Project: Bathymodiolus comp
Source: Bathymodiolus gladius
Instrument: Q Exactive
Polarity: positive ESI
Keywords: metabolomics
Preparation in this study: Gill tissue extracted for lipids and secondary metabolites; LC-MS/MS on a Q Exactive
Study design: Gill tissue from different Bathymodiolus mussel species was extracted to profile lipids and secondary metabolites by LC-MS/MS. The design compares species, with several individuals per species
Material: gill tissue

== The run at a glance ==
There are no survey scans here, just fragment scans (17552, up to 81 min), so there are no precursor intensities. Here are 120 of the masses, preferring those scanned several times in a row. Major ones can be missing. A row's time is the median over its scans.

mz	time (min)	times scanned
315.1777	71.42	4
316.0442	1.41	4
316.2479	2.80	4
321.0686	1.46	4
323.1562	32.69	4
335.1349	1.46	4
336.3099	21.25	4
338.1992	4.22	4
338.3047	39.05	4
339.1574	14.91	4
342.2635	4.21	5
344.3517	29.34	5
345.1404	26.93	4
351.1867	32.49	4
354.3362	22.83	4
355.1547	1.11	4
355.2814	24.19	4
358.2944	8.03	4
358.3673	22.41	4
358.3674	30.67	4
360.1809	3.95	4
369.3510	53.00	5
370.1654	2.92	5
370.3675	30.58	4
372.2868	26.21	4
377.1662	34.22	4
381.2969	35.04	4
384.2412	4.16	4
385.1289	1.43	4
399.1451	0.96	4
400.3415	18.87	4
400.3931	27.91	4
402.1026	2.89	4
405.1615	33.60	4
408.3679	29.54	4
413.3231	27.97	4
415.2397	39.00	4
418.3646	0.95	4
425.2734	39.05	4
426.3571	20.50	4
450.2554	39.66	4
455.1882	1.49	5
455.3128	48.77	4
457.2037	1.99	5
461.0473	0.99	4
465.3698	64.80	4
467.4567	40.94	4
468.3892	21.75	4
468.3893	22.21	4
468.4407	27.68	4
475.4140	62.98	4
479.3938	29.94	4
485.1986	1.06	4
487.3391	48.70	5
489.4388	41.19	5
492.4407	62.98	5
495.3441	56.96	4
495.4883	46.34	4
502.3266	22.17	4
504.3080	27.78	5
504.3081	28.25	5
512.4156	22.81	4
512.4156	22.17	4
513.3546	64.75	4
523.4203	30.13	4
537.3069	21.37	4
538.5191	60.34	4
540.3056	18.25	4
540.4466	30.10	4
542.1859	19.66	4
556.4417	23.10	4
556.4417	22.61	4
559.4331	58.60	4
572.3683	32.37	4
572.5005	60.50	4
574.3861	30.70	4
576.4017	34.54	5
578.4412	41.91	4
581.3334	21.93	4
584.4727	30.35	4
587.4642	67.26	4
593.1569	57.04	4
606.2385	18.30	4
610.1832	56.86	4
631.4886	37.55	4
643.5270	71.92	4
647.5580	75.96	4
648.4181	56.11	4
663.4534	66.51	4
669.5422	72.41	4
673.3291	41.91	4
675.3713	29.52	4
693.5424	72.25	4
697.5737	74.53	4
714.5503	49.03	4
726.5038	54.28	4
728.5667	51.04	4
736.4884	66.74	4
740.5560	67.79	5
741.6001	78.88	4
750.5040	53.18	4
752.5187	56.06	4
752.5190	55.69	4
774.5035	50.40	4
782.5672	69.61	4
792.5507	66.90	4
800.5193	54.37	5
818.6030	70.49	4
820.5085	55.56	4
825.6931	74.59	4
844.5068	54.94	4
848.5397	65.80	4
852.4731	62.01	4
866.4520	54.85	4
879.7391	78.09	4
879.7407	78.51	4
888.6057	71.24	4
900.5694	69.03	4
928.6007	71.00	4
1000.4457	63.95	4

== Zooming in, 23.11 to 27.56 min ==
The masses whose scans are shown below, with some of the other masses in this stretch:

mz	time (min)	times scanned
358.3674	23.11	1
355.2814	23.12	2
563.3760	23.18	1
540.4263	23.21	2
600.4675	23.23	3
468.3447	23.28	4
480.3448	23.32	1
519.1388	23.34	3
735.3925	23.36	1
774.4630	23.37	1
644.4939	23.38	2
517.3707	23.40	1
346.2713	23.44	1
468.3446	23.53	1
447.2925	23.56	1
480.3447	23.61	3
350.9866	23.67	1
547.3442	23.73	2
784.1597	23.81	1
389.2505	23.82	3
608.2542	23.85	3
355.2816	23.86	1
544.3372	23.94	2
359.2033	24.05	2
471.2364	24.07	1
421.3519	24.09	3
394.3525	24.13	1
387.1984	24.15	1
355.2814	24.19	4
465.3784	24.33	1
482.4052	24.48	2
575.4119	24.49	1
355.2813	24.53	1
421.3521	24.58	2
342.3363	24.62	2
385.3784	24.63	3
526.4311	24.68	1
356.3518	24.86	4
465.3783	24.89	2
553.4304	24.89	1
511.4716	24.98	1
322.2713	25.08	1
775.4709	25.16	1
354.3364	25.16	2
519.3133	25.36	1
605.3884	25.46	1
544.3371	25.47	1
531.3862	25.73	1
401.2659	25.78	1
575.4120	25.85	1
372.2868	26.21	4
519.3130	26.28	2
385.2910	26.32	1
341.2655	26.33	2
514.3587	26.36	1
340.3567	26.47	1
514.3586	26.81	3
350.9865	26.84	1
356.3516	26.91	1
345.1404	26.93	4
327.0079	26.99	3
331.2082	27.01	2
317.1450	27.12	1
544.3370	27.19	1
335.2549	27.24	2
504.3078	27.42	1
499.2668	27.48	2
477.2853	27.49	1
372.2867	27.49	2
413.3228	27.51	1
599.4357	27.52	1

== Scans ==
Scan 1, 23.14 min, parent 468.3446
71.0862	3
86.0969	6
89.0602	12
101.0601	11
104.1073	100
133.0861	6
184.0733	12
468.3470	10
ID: Probably LPC O-15:0, C23H50NO6P, as [M+H]+.
Assigned peaks:
- 468.3470 C23H51NO6P+ precursor
- 184.0733 C5H15NO4P+
- 104.1073 C5H14NO+
- 101.0601 C5H9O2+
- 86.0969 C5H12N+

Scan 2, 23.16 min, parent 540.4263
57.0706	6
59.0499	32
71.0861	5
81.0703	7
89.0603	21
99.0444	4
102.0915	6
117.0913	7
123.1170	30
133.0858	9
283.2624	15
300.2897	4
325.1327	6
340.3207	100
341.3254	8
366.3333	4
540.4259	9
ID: Ion formula C31H58NO6+; adduct and structure open.

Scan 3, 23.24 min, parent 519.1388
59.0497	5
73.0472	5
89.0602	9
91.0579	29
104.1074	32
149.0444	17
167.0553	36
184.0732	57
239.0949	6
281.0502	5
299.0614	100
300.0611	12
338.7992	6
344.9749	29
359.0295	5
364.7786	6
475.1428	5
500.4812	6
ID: Reads as siloxane background ion.

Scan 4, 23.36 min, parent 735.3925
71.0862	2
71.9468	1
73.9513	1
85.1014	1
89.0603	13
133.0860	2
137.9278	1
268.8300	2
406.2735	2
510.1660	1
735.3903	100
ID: Low-mass fragments fit 133.0860 C6H13O3+, 89.0603 C4H9O2+, 85.1014 C6H13+, 71.0862 C5H11+. Possible markers: 89.0603 (polyethylene glycol unit). Formula candidates: C37H60NaO13+ 0.20.

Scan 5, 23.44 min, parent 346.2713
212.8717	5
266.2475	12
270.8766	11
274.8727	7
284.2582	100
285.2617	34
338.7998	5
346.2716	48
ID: A weak lead: NAE 18:2, C20H37NO2, [M+Na]+. This ion alone may not settle the call.
Assigned peaks:
- 346.2716 C20H37NNaO2+ precursor
- 284.2582 C17H34NO2+ (loss of C3H3Na)

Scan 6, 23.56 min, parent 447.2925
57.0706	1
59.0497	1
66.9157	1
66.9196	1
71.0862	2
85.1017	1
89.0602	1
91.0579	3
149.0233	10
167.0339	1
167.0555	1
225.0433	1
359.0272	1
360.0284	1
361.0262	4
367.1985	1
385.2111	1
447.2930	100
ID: Ion formula C21H44NaO8+; adduct and structure open. This ion alone may not settle the call.

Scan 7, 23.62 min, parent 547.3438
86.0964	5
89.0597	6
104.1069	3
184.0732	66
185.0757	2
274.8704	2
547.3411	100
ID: Low-mass fragments fit 89.0597 C4H9O2+, 86.0964 C5H12N+.

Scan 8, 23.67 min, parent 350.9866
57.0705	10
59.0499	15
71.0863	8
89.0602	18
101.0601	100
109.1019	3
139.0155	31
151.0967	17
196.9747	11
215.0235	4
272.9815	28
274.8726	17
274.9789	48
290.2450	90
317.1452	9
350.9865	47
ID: Low-mass fragments fit 101.0601 C5H9O2+, 89.0602 C4H9O2+, 71.0863 C5H11+, 59.0499 C3H7O+, 57.0705 C4H9+. Possible markers: 89.0602 (polyethylene glycol unit).

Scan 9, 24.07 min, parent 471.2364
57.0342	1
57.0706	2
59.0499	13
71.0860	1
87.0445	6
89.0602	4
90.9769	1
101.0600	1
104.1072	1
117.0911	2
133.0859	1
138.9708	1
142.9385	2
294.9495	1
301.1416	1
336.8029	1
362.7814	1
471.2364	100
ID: Low-mass fragments fit 133.0859 C6H13O3+, 117.0911 C6H13O2+, 104.1072 C5H14NO+, 101.0600 C5H9O2+, 89.0602 C4H9O2+, 87.0445 C4H7O2+, 71.0860 C5H11+, 57.0706 C4H9+, 57.0342 C3H5O+. Possible markers: 89.0602 (polyethylene glycol unit).

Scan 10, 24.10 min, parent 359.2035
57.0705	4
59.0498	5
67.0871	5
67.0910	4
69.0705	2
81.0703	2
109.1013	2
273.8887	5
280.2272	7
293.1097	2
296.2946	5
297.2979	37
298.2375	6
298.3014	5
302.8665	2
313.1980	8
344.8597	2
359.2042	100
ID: Ion formula probably C16H32NaO7+. The call may need more than this one scan.

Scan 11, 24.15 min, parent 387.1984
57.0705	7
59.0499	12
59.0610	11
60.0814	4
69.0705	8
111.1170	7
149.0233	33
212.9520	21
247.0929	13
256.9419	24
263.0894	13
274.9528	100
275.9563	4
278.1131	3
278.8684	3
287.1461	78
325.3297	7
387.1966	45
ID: Low-mass fragments fit 149.0233 C8H5O3+, 111.1170 C8H15+, 69.0705 C5H9+, 59.0610 C2H7N2+, 57.0705 C4H9+. Possible markers: 149.0233 (phthalate).

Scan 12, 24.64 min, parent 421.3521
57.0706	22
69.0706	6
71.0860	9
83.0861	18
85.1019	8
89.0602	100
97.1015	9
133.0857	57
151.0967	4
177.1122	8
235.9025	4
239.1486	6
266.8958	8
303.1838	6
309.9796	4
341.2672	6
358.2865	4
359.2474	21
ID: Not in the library, but it fragments like Laureth-5 (CCCCCCCCCCCCOCCOCCOCCOCCOCCO) offset by +14.0157 = +CH2. Likely C23H48O6, observed as [M+H]+. The formula is firmer than the structure.
Assigned peaks:
- 239.1486 C10H23O6+
- 151.0967 C6H15O4+
- 97.1015 C7H13+
- 85.1019 C6H13+
- 83.0861 C6H11+
- 71.0860 C5H11+
- 69.0706 C5H9+
- 57.0706 C4H9+

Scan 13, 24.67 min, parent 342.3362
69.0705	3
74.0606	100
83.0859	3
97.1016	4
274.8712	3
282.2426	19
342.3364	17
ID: Likely formula C21H43NO2 ([M+H]+, ion C21H44NO2+).
Assigned peaks:
- 342.3364 C21H44NO2+ precursor
- 74.0606 C3H8NO+

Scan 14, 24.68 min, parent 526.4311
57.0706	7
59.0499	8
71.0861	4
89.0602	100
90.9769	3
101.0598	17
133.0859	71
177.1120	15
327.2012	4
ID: Likely formula C27H56O8 ([M+NH4]+, ion C27H60NO8+). Class: Organooxygen compounds.
Assigned peaks:
- 327.2012 C14H31O8+
- 101.0598 C5H9O2+
- 71.0861 C5H11+
- 59.0499 C3H7O+
- 57.0706 C4H9+
Chance of each structure for C27H56O8 [M+NH4]+:
- CCCCCCCCCCCCCOCCOCCOCCOCCOCCOCCOCCO (19%)
- CCCCCCCCCCCC(C)OCCOCCOCCOCCOCCOCCOCCO (in silico) (10%)
- none of these (71%)

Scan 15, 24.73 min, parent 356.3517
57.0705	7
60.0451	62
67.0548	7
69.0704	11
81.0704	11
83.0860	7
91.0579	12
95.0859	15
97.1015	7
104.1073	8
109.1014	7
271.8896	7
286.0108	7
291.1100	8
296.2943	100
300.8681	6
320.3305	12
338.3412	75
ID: Likely formula C22H45NO2 ([M+H]+, ion C22H46NO2+).

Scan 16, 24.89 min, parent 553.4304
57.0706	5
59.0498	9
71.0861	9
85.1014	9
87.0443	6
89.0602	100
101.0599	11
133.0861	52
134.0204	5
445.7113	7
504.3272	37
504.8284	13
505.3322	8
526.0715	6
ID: Ion formula probably C29H61O9+.
Assigned peaks:
- 133.0861 C6H13O3+
- 101.0599 C5H9O2+
- 89.0602 C4H9O2+
- 87.0443 C4H7O2+
- 85.1014 C6H13+
- 71.0861 C5H11+
- 59.0498 C3H7O+
- 57.0706 C4H9+

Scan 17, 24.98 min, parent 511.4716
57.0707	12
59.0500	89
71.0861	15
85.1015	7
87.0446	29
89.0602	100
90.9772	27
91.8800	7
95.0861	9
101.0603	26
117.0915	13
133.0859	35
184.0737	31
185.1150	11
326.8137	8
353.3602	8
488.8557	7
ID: Low-mass fragments fit 133.0859 C6H13O3+, 117.0915 C6H13O2+, 101.0603 C5H9O2+, 95.0861 C7H11+, 89.0602 C4H9O2+, 87.0446 C4H7O2+, 85.1015 C6H13+, 71.0861 C5H11+. Possible markers: 133.0859 (polyethylene glycol unit), 89.0602 (polyethylene glycol unit).

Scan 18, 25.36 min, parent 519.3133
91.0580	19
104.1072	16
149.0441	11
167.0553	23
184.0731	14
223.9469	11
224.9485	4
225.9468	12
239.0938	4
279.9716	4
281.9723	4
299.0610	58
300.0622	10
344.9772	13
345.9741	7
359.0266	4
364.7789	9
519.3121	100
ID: Reads as siloxane background ion.

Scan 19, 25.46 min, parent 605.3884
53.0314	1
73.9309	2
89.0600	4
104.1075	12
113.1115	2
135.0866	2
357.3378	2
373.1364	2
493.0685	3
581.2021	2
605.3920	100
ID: Low-mass fragments fit 104.1075 C5H14NO+, 89.0600 C4H9O2+. Possible markers: 104.1075 (choline), 89.0600 (polyethylene glycol unit).

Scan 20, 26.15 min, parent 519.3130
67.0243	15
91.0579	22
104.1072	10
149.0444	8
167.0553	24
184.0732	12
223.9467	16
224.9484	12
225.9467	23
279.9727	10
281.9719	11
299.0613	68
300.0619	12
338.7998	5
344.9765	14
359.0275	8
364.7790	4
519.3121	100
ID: Reads as siloxane background ion.

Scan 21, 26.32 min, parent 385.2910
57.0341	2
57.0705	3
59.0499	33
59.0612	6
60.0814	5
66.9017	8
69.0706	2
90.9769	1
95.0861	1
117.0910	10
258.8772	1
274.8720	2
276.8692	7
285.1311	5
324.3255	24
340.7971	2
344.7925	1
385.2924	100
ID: Low-mass fragments fit 117.0910 C6H13O2+, 69.0706 C5H9+, 60.0814 C3H10N+, 57.0705 C4H9+, 57.0341 C3H5O+.

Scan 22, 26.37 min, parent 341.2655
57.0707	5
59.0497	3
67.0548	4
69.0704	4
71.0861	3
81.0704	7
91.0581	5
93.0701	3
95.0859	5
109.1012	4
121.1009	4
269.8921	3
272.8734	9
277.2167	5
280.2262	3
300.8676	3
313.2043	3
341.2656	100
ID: Ion formula probably C18H38NaO4+.

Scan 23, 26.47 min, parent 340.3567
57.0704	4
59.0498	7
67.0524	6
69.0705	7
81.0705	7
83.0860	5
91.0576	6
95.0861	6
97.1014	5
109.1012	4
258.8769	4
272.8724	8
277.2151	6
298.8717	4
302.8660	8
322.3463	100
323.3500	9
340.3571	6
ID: Ion formula C22H46NO+; adduct and structure open.

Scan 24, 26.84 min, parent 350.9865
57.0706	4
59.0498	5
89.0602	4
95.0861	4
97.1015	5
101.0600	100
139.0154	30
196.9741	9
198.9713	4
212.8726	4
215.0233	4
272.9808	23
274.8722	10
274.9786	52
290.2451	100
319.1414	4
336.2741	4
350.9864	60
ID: Ion formula probably C9H18Cl3NaO4P+. The selected precursor is its M+2 isotope peak.

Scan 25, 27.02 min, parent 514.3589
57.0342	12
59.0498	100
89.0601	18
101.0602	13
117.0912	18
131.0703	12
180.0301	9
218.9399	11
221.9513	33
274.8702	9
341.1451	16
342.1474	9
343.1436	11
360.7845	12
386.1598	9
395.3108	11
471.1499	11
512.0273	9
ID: Low-mass fragments fit 131.0703 C6H11O3+, 117.0912 C6H13O2+, 101.0602 C5H9O2+, 89.0601 C4H9O2+, 59.0498 C3H7O+, 57.0342 C3H5O+. Possible markers: 89.0601 (polyethylene glycol unit).

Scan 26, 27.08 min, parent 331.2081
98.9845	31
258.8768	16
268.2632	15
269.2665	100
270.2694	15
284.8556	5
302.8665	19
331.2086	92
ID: Ion formula probably C15H32NaO6+. This ion alone may not settle the call. Much of the strong signal is not assigned to this ion.

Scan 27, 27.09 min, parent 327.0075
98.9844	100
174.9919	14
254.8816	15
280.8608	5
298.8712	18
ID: Ion formula probably C9H19Cl3O4P+.
Chance of each structure for C9H18Cl3O4P [M+H]+:
- Tris(1-chloro-2-propyl)phosphate, CC(CCl)OP(=O)(OC(C)CCl)OC(C)CCl (22%)
- none of these (78%)

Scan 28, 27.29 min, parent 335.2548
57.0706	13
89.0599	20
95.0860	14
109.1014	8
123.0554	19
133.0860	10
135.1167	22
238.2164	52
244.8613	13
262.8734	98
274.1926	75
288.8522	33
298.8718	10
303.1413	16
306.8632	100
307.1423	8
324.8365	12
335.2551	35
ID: Low-mass fragments fit 135.1167 C10H15+, 133.0860 C6H13O3+, 123.0554 C6H7N2O+, 109.1014 C8H13+, 95.0860 C7H11+, 89.0599 C4H9O2+. Possible markers: 89.0599 (polyethylene glycol unit).

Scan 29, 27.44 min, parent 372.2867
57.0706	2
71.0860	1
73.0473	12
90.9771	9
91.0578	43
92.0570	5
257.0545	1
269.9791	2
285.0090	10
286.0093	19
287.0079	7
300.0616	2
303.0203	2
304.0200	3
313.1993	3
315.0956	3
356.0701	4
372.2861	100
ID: Ion formula C22H39NNaO2+; adduct and structure open. This ion alone may not settle the call.

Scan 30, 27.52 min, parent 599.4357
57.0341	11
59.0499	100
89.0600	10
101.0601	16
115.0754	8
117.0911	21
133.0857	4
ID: Tentatively CC(O)COC(C)COC(C)COC(C)COC(C)COCC(C)OCC(C)OCC(C)OCC(C)OCC(C)O or a related isomer (C30H62O11, [M+H]+). Class: Organooxygen compounds.
Assigned peaks:
- 117.0911 C6H13O2+
- 115.0754 C6H11O2+
- 101.0601 C5H9O2+
- 89.0600 C4H9O2+
- 59.0499 C3H7O+
- 57.0341 C3H5O+

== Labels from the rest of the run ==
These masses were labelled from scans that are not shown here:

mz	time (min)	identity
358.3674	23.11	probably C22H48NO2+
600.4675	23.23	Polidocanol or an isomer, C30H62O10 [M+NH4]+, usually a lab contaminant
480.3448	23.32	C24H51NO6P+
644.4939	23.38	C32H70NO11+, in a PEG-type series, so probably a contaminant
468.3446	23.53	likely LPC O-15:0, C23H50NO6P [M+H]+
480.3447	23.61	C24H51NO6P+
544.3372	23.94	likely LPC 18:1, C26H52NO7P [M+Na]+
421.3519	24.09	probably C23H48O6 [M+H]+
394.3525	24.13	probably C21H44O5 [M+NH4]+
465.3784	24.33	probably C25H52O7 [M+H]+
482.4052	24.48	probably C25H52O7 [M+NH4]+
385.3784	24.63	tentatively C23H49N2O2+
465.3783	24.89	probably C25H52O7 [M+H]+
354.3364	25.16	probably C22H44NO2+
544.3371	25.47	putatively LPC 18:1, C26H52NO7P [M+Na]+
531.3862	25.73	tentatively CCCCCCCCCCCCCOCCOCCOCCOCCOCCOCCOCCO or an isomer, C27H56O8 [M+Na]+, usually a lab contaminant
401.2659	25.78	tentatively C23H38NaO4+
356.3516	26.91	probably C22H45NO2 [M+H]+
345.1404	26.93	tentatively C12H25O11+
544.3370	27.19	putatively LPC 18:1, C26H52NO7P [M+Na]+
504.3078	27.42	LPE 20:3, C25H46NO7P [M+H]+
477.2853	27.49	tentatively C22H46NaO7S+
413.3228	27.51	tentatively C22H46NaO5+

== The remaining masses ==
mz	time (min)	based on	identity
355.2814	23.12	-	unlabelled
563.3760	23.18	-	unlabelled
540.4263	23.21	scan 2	probably C31H58NO6+
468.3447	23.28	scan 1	likely LPC O-15:0, C23H50NO6P [M+H]+
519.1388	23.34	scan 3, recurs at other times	probably a siloxane background ion (perhaps background, or a peak's tail)
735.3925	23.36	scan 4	unlabelled
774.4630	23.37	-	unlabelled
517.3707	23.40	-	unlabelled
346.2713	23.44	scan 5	tentatively NAE 18:2, C20H37NO2 [M+Na]+
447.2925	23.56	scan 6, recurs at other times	probably C21H44NaO8+ (perhaps background, or a peak's tail)
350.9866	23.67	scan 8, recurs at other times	unlabelled (perhaps background, or a peak's tail)
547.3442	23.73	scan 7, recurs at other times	unlabelled (perhaps background, or a peak's tail)
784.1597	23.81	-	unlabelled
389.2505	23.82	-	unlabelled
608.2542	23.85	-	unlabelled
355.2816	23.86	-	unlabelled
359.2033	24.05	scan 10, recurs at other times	tentatively C16H32NaO7+ (perhaps background, or a peak's tail)
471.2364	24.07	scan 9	unlabelled
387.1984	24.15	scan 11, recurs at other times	unlabelled (perhaps background, or a peak's tail)
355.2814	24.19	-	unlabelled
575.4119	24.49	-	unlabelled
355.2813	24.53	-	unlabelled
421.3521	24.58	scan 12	probably C23H48O6 [M+H]+
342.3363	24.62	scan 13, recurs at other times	probably C21H43NO2 [M+H]+ (perhaps background, or a peak's tail)
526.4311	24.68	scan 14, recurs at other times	probably C27H56O8 [M+NH4]+ (perhaps background, or a peak's tail)
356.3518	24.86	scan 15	probably C22H45NO2 [M+H]+
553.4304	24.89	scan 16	tentatively C29H61O9+
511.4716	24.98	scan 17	unlabelled
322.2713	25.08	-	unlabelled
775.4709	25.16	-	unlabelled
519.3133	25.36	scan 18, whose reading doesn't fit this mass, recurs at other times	unlabelled (perhaps background, or a peak's tail)
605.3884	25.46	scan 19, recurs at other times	unlabelled (perhaps background, or a peak's tail)
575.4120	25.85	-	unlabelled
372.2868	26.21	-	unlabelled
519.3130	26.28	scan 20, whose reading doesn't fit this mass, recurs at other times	unlabelled (perhaps background, or a peak's tail)
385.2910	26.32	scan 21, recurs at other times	unlabelled (perhaps background, or a peak's tail)
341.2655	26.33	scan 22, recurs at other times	tentatively C18H38NaO4+ (perhaps background, or a peak's tail)
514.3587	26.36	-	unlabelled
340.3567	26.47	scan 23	probably C22H46NO+
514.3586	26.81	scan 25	unlabelled
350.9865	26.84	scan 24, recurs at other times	perhaps an isotope peak of C9H18Cl3NaO4P+ (perhaps background, or a peak's tail)
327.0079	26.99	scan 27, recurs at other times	tentatively C9H19Cl3O4P+ (perhaps background, or a peak's tail)
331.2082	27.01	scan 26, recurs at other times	tentatively C15H32NaO6+ (the spectrum may be mixed) (perhaps background, or a peak's tail)
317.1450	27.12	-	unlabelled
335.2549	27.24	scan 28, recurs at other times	unlabelled (perhaps background, or a peak's tail)
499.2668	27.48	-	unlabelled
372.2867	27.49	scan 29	probably C22H39NNaO2+
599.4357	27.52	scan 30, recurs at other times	tentatively CC(O)COC(C)COC(C)COC(C)COC(C)COCC(C)OCC(C)OCC(C)OCC(C)OCC(C)O or an isomer, C30H62O11 [M+H]+, usually a lab contaminant (perhaps background, or a peak's tail)